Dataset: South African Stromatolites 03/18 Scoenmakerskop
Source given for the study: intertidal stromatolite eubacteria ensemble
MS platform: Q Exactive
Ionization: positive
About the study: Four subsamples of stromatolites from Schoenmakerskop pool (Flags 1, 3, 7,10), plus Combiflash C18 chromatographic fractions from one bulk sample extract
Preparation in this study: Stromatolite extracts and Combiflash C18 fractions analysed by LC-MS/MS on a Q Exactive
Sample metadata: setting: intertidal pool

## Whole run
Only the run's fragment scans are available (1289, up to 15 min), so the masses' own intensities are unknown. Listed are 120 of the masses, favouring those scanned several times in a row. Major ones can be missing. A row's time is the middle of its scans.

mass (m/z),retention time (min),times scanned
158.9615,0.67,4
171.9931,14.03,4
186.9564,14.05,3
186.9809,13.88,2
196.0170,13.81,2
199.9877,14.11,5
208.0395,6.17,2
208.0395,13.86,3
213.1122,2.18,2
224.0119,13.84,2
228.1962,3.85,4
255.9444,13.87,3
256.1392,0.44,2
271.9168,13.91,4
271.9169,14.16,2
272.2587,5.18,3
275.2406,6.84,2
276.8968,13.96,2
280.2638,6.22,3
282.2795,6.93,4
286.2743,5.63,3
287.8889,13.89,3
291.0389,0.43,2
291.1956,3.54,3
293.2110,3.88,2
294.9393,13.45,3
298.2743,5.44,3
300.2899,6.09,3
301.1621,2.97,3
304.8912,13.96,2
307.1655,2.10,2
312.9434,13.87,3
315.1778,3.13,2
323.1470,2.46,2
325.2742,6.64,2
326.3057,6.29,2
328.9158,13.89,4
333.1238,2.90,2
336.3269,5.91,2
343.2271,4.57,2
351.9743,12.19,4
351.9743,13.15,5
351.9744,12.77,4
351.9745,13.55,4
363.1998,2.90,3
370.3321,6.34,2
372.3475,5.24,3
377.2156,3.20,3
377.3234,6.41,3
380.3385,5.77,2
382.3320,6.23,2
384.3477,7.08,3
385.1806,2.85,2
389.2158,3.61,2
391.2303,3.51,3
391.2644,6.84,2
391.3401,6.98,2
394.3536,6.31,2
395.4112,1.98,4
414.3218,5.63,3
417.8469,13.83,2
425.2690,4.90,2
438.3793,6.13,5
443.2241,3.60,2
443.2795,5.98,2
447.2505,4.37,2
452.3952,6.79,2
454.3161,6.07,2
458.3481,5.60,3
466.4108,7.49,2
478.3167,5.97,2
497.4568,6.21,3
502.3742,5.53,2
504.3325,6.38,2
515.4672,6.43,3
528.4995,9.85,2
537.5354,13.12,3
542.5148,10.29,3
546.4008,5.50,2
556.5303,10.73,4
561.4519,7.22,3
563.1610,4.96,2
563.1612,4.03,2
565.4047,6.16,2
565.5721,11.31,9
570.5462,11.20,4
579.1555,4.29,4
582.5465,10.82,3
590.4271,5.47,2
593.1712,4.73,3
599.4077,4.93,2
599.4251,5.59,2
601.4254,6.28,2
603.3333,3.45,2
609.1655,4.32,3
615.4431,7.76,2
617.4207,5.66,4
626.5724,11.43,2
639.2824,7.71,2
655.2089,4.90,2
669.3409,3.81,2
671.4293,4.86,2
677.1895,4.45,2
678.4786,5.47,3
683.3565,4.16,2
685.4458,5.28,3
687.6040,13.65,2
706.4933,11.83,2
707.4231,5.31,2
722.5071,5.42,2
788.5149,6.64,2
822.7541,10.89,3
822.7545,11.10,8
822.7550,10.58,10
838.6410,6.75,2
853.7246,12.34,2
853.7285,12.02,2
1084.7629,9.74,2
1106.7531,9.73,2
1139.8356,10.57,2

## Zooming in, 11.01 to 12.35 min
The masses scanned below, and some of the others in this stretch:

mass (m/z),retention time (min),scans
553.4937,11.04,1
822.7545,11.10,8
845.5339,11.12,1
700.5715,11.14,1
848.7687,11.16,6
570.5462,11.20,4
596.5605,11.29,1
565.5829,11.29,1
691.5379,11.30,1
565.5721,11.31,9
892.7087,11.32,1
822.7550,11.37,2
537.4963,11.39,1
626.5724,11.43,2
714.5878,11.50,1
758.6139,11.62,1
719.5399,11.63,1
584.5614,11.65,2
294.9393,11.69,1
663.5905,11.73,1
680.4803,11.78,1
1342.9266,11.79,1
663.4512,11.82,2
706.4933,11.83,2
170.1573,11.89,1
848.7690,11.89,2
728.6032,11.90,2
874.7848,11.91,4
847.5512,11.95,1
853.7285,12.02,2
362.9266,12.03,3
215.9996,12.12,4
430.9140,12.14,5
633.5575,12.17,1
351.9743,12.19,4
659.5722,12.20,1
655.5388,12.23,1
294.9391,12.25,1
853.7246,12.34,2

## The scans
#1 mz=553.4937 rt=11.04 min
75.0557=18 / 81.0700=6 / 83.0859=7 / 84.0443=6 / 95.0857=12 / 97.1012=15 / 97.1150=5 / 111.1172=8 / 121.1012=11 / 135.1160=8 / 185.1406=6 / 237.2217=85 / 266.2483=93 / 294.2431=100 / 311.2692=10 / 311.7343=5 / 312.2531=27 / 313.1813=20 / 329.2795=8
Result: Likely formula C33H64N2O4 ([M+H]+, ion C33H65N2O4+).
Peak assignments: m/z 329.2795 C18H37N2O3+ | m/z 312.2531 C18H34NO3+ | m/z 311.2692 C18H35N2O2+ | m/z 294.2431 C18H32NO2+ | m/z 266.2483 C17H32NO+ | m/z 237.2217 C16H29O+ | m/z 135.1160 C10H15+ | m/z 121.1012 C9H13+ | m/z 111.1172 C8H15+ | m/z 97.1012 C7H13+ | m/z 95.0857 C7H11+ | m/z 84.0443 C4H6NO+ | m/z 83.0859 C6H11+ | m/z 81.0700 C6H9+ | m/z 75.0557 C2H7N2O+

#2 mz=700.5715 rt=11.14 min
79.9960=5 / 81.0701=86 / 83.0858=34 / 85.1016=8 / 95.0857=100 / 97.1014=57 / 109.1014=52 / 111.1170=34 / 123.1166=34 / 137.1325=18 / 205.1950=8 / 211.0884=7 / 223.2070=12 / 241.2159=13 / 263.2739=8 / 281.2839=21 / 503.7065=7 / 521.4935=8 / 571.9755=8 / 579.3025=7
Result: Formula candidates: C40H78NO8+ 0.81. Top candidate: [M+H]+ of C40H77NO8. If C40H78NO8+: assigned product ions: 521.4935 C34H65O3+, 281.2839 C19H37O+, 263.2739 C19H35+, 241.2159 C15H29O2+, 205.1950 C15H25+, 137.1325 C10H17+, 123.1166 C9H15+, 111.1170 C8H15+, 109.1014 C8H13+, 97.1014 C7H13+, 95.0857 C7H11+, 85.1016 C6H13+, 83.0858 C6H11+, 81.0701 C6H9+.

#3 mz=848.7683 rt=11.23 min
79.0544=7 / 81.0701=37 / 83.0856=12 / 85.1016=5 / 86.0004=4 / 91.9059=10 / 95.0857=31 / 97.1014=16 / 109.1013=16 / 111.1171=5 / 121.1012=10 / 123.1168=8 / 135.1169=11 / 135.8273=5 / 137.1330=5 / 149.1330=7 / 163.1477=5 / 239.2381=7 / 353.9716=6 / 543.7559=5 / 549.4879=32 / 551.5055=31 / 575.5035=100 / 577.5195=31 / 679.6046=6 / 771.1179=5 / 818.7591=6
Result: Lipid: TG 50:2 (C53H98O6, [M+NH4]+).
Peak assignments: m/z 818.7591 C52H100NO5+ | m/z 577.5195 C37H69O4+ | m/z 575.5035 C37H67O4+ | m/z 551.5055 C35H67O4+ | m/z 549.4879 C35H65O4+ | m/z 239.2381 C16H31O+ | m/z 163.1477 C12H19+ | m/z 149.1330 C11H17+ | m/z 137.1330 C10H17+ | m/z 135.1169 C10H15+ | m/z 123.1168 C9H15+ | m/z 121.1012 C9H13+ | m/z 111.1171 C8H15+ | m/z 109.1013 C8H13+ | m/z 97.1014 C7H13+ | m/z 95.0857 C7H11+ | m/z 85.1016 C6H13+ | m/z 83.0856 C6H11+ | m/z 81.0701 C6H9+ | m/z 79.0544 C6H7+

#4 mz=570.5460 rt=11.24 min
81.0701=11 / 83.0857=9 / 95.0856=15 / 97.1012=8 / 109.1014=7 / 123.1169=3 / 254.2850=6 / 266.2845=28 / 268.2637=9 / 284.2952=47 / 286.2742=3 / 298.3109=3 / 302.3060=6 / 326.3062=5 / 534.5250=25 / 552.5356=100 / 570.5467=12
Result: Likely formula C35H71NO4 ([M+H]+, ion C35H72NO4+).
Peak assignments: m/z 570.5467 C35H72NO4+ precursor | m/z 552.5356 C35H70NO3+ | m/z 534.5250 C35H68NO2+ | m/z 326.3062 C20H40NO2+ | m/z 302.3060 C18H40NO2+ | m/z 284.2952 C18H38NO+ | m/z 268.2637 C17H34NO+ | m/z 266.2845 C18H36N+ | m/z 254.2850 C17H36N+ | m/z 109.1014 C8H13+ | m/z 97.1012 C7H13+ | m/z 95.0856 C7H11+ | m/z 83.0857 C6H11+ | m/z 81.0701 C6H9+

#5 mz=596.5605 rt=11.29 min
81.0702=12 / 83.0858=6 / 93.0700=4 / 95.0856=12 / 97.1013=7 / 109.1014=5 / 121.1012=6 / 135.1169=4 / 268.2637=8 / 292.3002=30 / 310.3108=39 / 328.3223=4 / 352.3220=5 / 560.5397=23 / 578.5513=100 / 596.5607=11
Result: Lipid Cer 37:1;O3 (C37H73NO4, [M+H]+); chains and positions are not fixed.
Peak assignments: m/z 596.5607 C37H74NO4+ precursor | m/z 578.5513 C37H72NO3+ | m/z 560.5397 C37H70NO2+ | m/z 352.3220 C22H42NO2+ | m/z 310.3108 C20H40NO+ | m/z 292.3002 C20H38N+ | m/z 268.2637 C17H34NO+ | m/z 121.1012 C9H13+ | m/z 109.1014 C8H13+ | m/z 97.1013 C7H13+ | m/z 95.0856 C7H11+ | m/z 93.0700 C7H9+ | m/z 83.0858 C6H11+ | m/z 81.0702 C6H9+

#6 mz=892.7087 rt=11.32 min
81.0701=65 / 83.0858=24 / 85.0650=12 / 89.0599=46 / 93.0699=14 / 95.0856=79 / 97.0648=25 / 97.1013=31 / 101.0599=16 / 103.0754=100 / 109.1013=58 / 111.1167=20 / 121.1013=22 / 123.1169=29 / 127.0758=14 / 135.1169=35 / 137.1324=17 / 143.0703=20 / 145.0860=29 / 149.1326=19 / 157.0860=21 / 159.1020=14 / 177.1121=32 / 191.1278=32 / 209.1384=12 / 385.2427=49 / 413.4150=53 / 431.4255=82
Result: Small ions: 159.1020 C8H15O3+, 157.0860 C8H13O3+, 149.1326 C11H17+, 145.0860 C7H13O3+, 143.0703 C7H11O3+, 137.1324 C10H17+, 135.1169 C10H15+, 127.0758 C7H11O2+, 123.1169 C9H15+, 121.1013 C9H13+, 111.1167 C8H15+, 109.1013 C8H13+, 103.0754 C5H11O2+, 101.0599 C5H9O2+, 97.1013 C7H13+, 97.0648 C6H9O+, 95.0856 C7H11+, 93.0699 C7H9+, 89.0599 C4H9O2+, 85.0650 C5H9O+, 83.0858 C6H11+, 81.0701 C6H9+. Possible markers: 89.0599 (polyethylene glycol unit).

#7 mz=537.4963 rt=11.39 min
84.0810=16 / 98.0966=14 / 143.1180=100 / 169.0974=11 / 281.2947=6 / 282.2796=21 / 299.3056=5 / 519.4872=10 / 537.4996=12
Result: Small ions: 169.0974 C8H13N2O2+, 143.1180 C7H15N2O+, 98.0966 C6H12N+, 84.0810 C5H10N+. Possible markers: 84.0810 (lysine or pipecolate immonium).

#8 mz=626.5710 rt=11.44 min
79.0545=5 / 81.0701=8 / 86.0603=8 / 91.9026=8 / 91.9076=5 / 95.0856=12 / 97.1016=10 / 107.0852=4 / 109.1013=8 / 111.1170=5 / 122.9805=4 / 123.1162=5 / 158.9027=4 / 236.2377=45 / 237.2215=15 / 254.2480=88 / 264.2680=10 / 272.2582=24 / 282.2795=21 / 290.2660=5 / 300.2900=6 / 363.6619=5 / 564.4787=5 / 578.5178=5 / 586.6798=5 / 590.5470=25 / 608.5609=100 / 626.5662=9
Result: Lipid Cer 38:1;O4 (C38H75NO5, [M+H]+); chains and positions are not fixed.
Peak assignments: m/z 626.5662 C38H76NO5+ precursor | m/z 608.5609 C38H74NO4+ | m/z 300.2900 C18H38NO2+ | m/z 282.2795 C18H36NO+ | m/z 272.2582 C16H34NO2+ | m/z 264.2680 C18H34N+ | m/z 254.2480 C16H32NO+ | m/z 237.2215 C16H29O+ | m/z 236.2377 C16H30N+ | m/z 123.1162 C9H15+ | m/z 111.1170 C8H15+ | m/z 109.1013 C8H13+ | m/z 107.0852 C8H11+ | m/z 97.1016 C7H13+ | m/z 95.0856 C7H11+ | m/z 86.0603 C4H8NO+ | m/z 81.0701 C6H9+ | m/z 79.0545 C6H7+

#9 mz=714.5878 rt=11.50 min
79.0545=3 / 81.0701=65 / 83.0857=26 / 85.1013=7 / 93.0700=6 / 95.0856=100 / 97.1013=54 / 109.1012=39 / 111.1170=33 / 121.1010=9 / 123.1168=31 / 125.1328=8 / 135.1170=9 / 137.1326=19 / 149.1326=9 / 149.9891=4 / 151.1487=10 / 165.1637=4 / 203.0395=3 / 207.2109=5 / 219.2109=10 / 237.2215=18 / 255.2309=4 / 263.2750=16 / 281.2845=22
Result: Tentatively 2,3-diacetyloxypropyl 12-hexadecanoyloxyoctadecanoate, CCCCCCCCCCCCCCCC(=O)OC(CCCCCC)CCCCCCCCCCC(=O)OCC(COC(C)=O)OC(C)=O or a related isomer (C41H76O8, [M+NH4]+).
Peak assignments: m/z 281.2845 C19H37O+ | m/z 237.2215 C16H29O+ | m/z 219.2109 C16H27+ | m/z 207.2109 C15H27+ | m/z 151.1487 C11H19+ | m/z 149.1326 C11H17+ | m/z 137.1326 C10H17+ | m/z 135.1170 C10H15+ | m/z 125.1328 C9H17+ | m/z 123.1168 C9H15+ | m/z 121.1010 C9H13+ | m/z 111.1170 C8H15+ | m/z 109.1012 C8H13+ | m/z 97.1013 C7H13+ | m/z 95.0856 C7H11+ | m/z 93.0700 C7H9+ | m/z 85.1013 C6H13+ | m/z 83.0857 C6H11+ | m/z 81.0701 C6H9+

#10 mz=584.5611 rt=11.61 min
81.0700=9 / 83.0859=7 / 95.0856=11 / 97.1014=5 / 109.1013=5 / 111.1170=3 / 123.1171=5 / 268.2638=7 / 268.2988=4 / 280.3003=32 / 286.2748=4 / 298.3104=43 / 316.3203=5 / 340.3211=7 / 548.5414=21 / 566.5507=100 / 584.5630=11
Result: Likely formula C36H73NO4 ([M+H]+, ion C36H74NO4+). Class: Sphingolipids.
Peak assignments: m/z 584.5630 C36H74NO4+ precursor | m/z 566.5507 C36H72NO3+ | m/z 548.5414 C36H70NO2+ | m/z 340.3211 C21H42NO2+ | m/z 316.3203 C19H42NO2+ | m/z 298.3104 C19H40NO+ | m/z 280.3003 C19H38N+ | m/z 268.2638 C17H34NO+ | m/z 123.1171 C9H15+ | m/z 109.1013 C8H13+ | m/z 97.1014 C7H13+ | m/z 95.0856 C7H11+ | m/z 83.0859 C6H11+ | m/z 81.0700 C6H9+

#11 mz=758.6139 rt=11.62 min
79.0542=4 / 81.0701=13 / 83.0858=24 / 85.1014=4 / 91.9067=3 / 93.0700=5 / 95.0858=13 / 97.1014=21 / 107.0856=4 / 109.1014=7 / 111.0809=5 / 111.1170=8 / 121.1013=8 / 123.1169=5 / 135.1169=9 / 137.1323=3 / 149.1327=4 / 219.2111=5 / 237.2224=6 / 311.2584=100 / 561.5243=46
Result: Formula candidates: C43H84NO9+ 0.87. Top candidate: [M+H]+ of C43H83NO9. If C43H84NO9+: peaks explained: 561.5243 C37H69O3+, 311.2584 C19H35O3+, 237.2224 C16H29O+, 219.2111 C16H27+, 149.1327 C11H17+, 135.1169 C10H15+, 123.1169 C9H15+, 121.1013 C9H13+, 111.1170 C8H15+, 111.0809 C7H11O+, 109.1014 C8H13+, 97.1014 C7H13+, 95.0858 C7H11+, 93.0700 C7H9+, 85.1014 C6H13+, 83.0858 C6H11+, 81.0701 C6H9+.

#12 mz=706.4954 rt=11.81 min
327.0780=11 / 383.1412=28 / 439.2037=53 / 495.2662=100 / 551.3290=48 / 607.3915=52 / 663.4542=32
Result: Formula candidates: C46H64N3O3+ 0.19.

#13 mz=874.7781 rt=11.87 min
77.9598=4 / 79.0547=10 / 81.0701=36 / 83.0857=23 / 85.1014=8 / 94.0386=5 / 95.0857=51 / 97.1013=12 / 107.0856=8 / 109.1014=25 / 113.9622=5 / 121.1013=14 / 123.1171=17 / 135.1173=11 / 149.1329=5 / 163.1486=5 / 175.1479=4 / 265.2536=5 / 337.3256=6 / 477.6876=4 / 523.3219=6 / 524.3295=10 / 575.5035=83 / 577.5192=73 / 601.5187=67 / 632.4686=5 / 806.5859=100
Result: Small ions: 149.1329 C11H17+, 135.1173 C10H15+, 123.1171 C9H15+, 121.1013 C9H13+, 109.1014 C8H13+, 107.0856 C8H11+, 97.1013 C7H13+, 95.0857 C7H11+, 85.1014 C6H13+, 83.0857 C6H11+, 81.0701 C6H9+, 79.0547 C6H7+.

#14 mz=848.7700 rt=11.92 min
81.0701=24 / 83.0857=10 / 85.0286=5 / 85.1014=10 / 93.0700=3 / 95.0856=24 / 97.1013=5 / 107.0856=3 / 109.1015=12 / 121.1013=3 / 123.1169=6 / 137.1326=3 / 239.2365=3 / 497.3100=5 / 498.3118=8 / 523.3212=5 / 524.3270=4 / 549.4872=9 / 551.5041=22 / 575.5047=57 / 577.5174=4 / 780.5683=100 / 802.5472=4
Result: Lipid: TG 50:2 (C53H98O6, [M+NH4]+).
Peak assignments: m/z 577.5174 C37H69O4+ | m/z 575.5047 C37H67O4+ | m/z 551.5041 C35H67O4+ | m/z 549.4872 C35H65O4+ | m/z 123.1169 C9H15+ | m/z 109.1015 C8H13+ | m/z 97.1013 C7H13+ | m/z 95.0856 C7H11+ | m/z 85.1014 C6H13+ | m/z 85.0286 C4H5O2+ | m/z 83.0857 C6H11+ | m/z 81.0701 C6H9+

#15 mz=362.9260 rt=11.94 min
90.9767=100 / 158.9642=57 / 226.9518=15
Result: Likely salt cluster ion.

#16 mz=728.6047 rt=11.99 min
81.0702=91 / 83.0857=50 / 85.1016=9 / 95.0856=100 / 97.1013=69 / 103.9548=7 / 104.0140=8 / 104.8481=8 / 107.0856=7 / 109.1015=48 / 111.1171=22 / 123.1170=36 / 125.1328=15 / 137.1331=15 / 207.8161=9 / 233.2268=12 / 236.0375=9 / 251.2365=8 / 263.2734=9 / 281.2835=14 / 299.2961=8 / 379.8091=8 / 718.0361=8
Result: Tentative composition C42H82NO8+.
Peak assignments: m/z 299.2961 C19H39O2+ | m/z 281.2835 C19H37O+ | m/z 263.2734 C19H35+ | m/z 251.2365 C17H31O+ | m/z 233.2268 C17H29+ | m/z 137.1331 C10H17+ | m/z 125.1328 C9H17+ | m/z 123.1170 C9H15+ | m/z 111.1171 C8H15+ | m/z 109.1015 C8H13+ | m/z 107.0856 C8H11+ | m/z 97.1013 C7H13+ | m/z 95.0856 C7H11+ | m/z 85.1016 C6H13+ | m/z 83.0857 C6H11+ | m/z 81.0702 C6H9+

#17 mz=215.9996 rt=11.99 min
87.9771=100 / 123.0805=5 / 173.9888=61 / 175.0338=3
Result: Losses from the precursor: C2H2O to 173.9888.

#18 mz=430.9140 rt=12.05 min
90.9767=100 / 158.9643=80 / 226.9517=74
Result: Likely salt cluster ion.

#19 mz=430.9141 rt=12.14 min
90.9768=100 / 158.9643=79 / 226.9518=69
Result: Likely salt cluster ion.

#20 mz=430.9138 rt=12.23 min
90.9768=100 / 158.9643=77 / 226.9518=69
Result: Likely salt cluster ion.

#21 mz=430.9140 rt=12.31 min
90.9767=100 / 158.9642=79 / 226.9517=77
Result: Likely salt cluster ion.

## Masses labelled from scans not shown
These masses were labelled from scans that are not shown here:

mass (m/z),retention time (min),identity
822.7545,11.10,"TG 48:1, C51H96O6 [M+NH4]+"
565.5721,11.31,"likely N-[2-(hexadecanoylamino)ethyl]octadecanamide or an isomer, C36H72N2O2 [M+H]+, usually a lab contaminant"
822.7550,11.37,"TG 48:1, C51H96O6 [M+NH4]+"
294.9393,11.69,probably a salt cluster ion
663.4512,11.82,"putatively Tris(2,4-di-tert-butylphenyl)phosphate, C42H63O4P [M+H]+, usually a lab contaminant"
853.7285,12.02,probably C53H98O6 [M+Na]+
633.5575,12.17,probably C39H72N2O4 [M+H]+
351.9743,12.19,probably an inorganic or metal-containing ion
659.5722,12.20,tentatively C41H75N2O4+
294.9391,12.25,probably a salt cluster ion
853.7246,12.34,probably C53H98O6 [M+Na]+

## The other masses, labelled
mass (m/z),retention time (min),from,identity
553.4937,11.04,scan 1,probably C33H64N2O4 [M+H]+
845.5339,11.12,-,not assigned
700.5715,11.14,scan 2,not assigned
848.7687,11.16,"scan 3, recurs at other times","TG 50:2, C53H98O6 [M+NH4]+ (perhaps background, or a peak's tail)"
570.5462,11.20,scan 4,probably C35H71NO4 [M+H]+
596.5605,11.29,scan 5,"Cer 37:1;O3, C37H73NO4 [M+H]+"
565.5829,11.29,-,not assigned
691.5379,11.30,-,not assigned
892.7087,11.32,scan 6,not assigned
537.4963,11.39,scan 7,not assigned
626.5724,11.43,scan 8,"Cer 38:1;O4, C38H75NO5 [M+H]+"
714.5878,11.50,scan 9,"tentatively 2,3-diacetyloxypropyl 12-hexadecanoyloxyoctadecanoate or an isomer, C41H76O8 [M+NH4]+"
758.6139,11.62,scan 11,not assigned
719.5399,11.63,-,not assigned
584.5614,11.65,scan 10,probably C36H73NO4 [M+H]+
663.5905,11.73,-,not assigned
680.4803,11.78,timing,"probably [M+NH4]+ of the molecule that gives 663.4512 (putatively Tris(2,4-di-tert-butylphenyl)phosphate), usually a lab contaminant"
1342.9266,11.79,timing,"probably [2M+NH4]+ of the molecule that gives 663.4512 (putatively Tris(2,4-di-tert-butylphenyl)phosphate), usually a lab contaminant"
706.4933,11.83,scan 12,not assigned
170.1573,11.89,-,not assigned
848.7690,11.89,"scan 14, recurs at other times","TG 50:2, C53H98O6 [M+NH4]+ (perhaps background, or a peak's tail)"
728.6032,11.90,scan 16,tentatively C42H82NO8+
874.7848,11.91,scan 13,not assigned
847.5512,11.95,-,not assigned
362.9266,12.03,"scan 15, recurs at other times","probably a salt cluster ion (perhaps background, or a peak's tail)"
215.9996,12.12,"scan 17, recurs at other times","not assigned (perhaps background, or a peak's tail)"
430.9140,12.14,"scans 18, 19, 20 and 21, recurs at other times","probably a salt cluster ion (perhaps background, or a peak's tail)"
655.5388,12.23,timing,probably [M+Na]+ of the molecule that gives 633.5575 (C39H72N2O4)

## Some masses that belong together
- At 11.82 min, 3 masses probably come from one molecule, putatively Tris(2,4-di-tert-butylphenyl)phosphate (C42H63O4P), usually a lab contaminant: 663.4512 [M+H]+, 680.4803 [M+NH4]+ and 1342.9266 [2M+NH4]+.
- At 12.17 min, 2 masses probably come from one molecule, C39H72N2O4: 633.5575 [M+H]+ and 655.5388 [M+Na]+.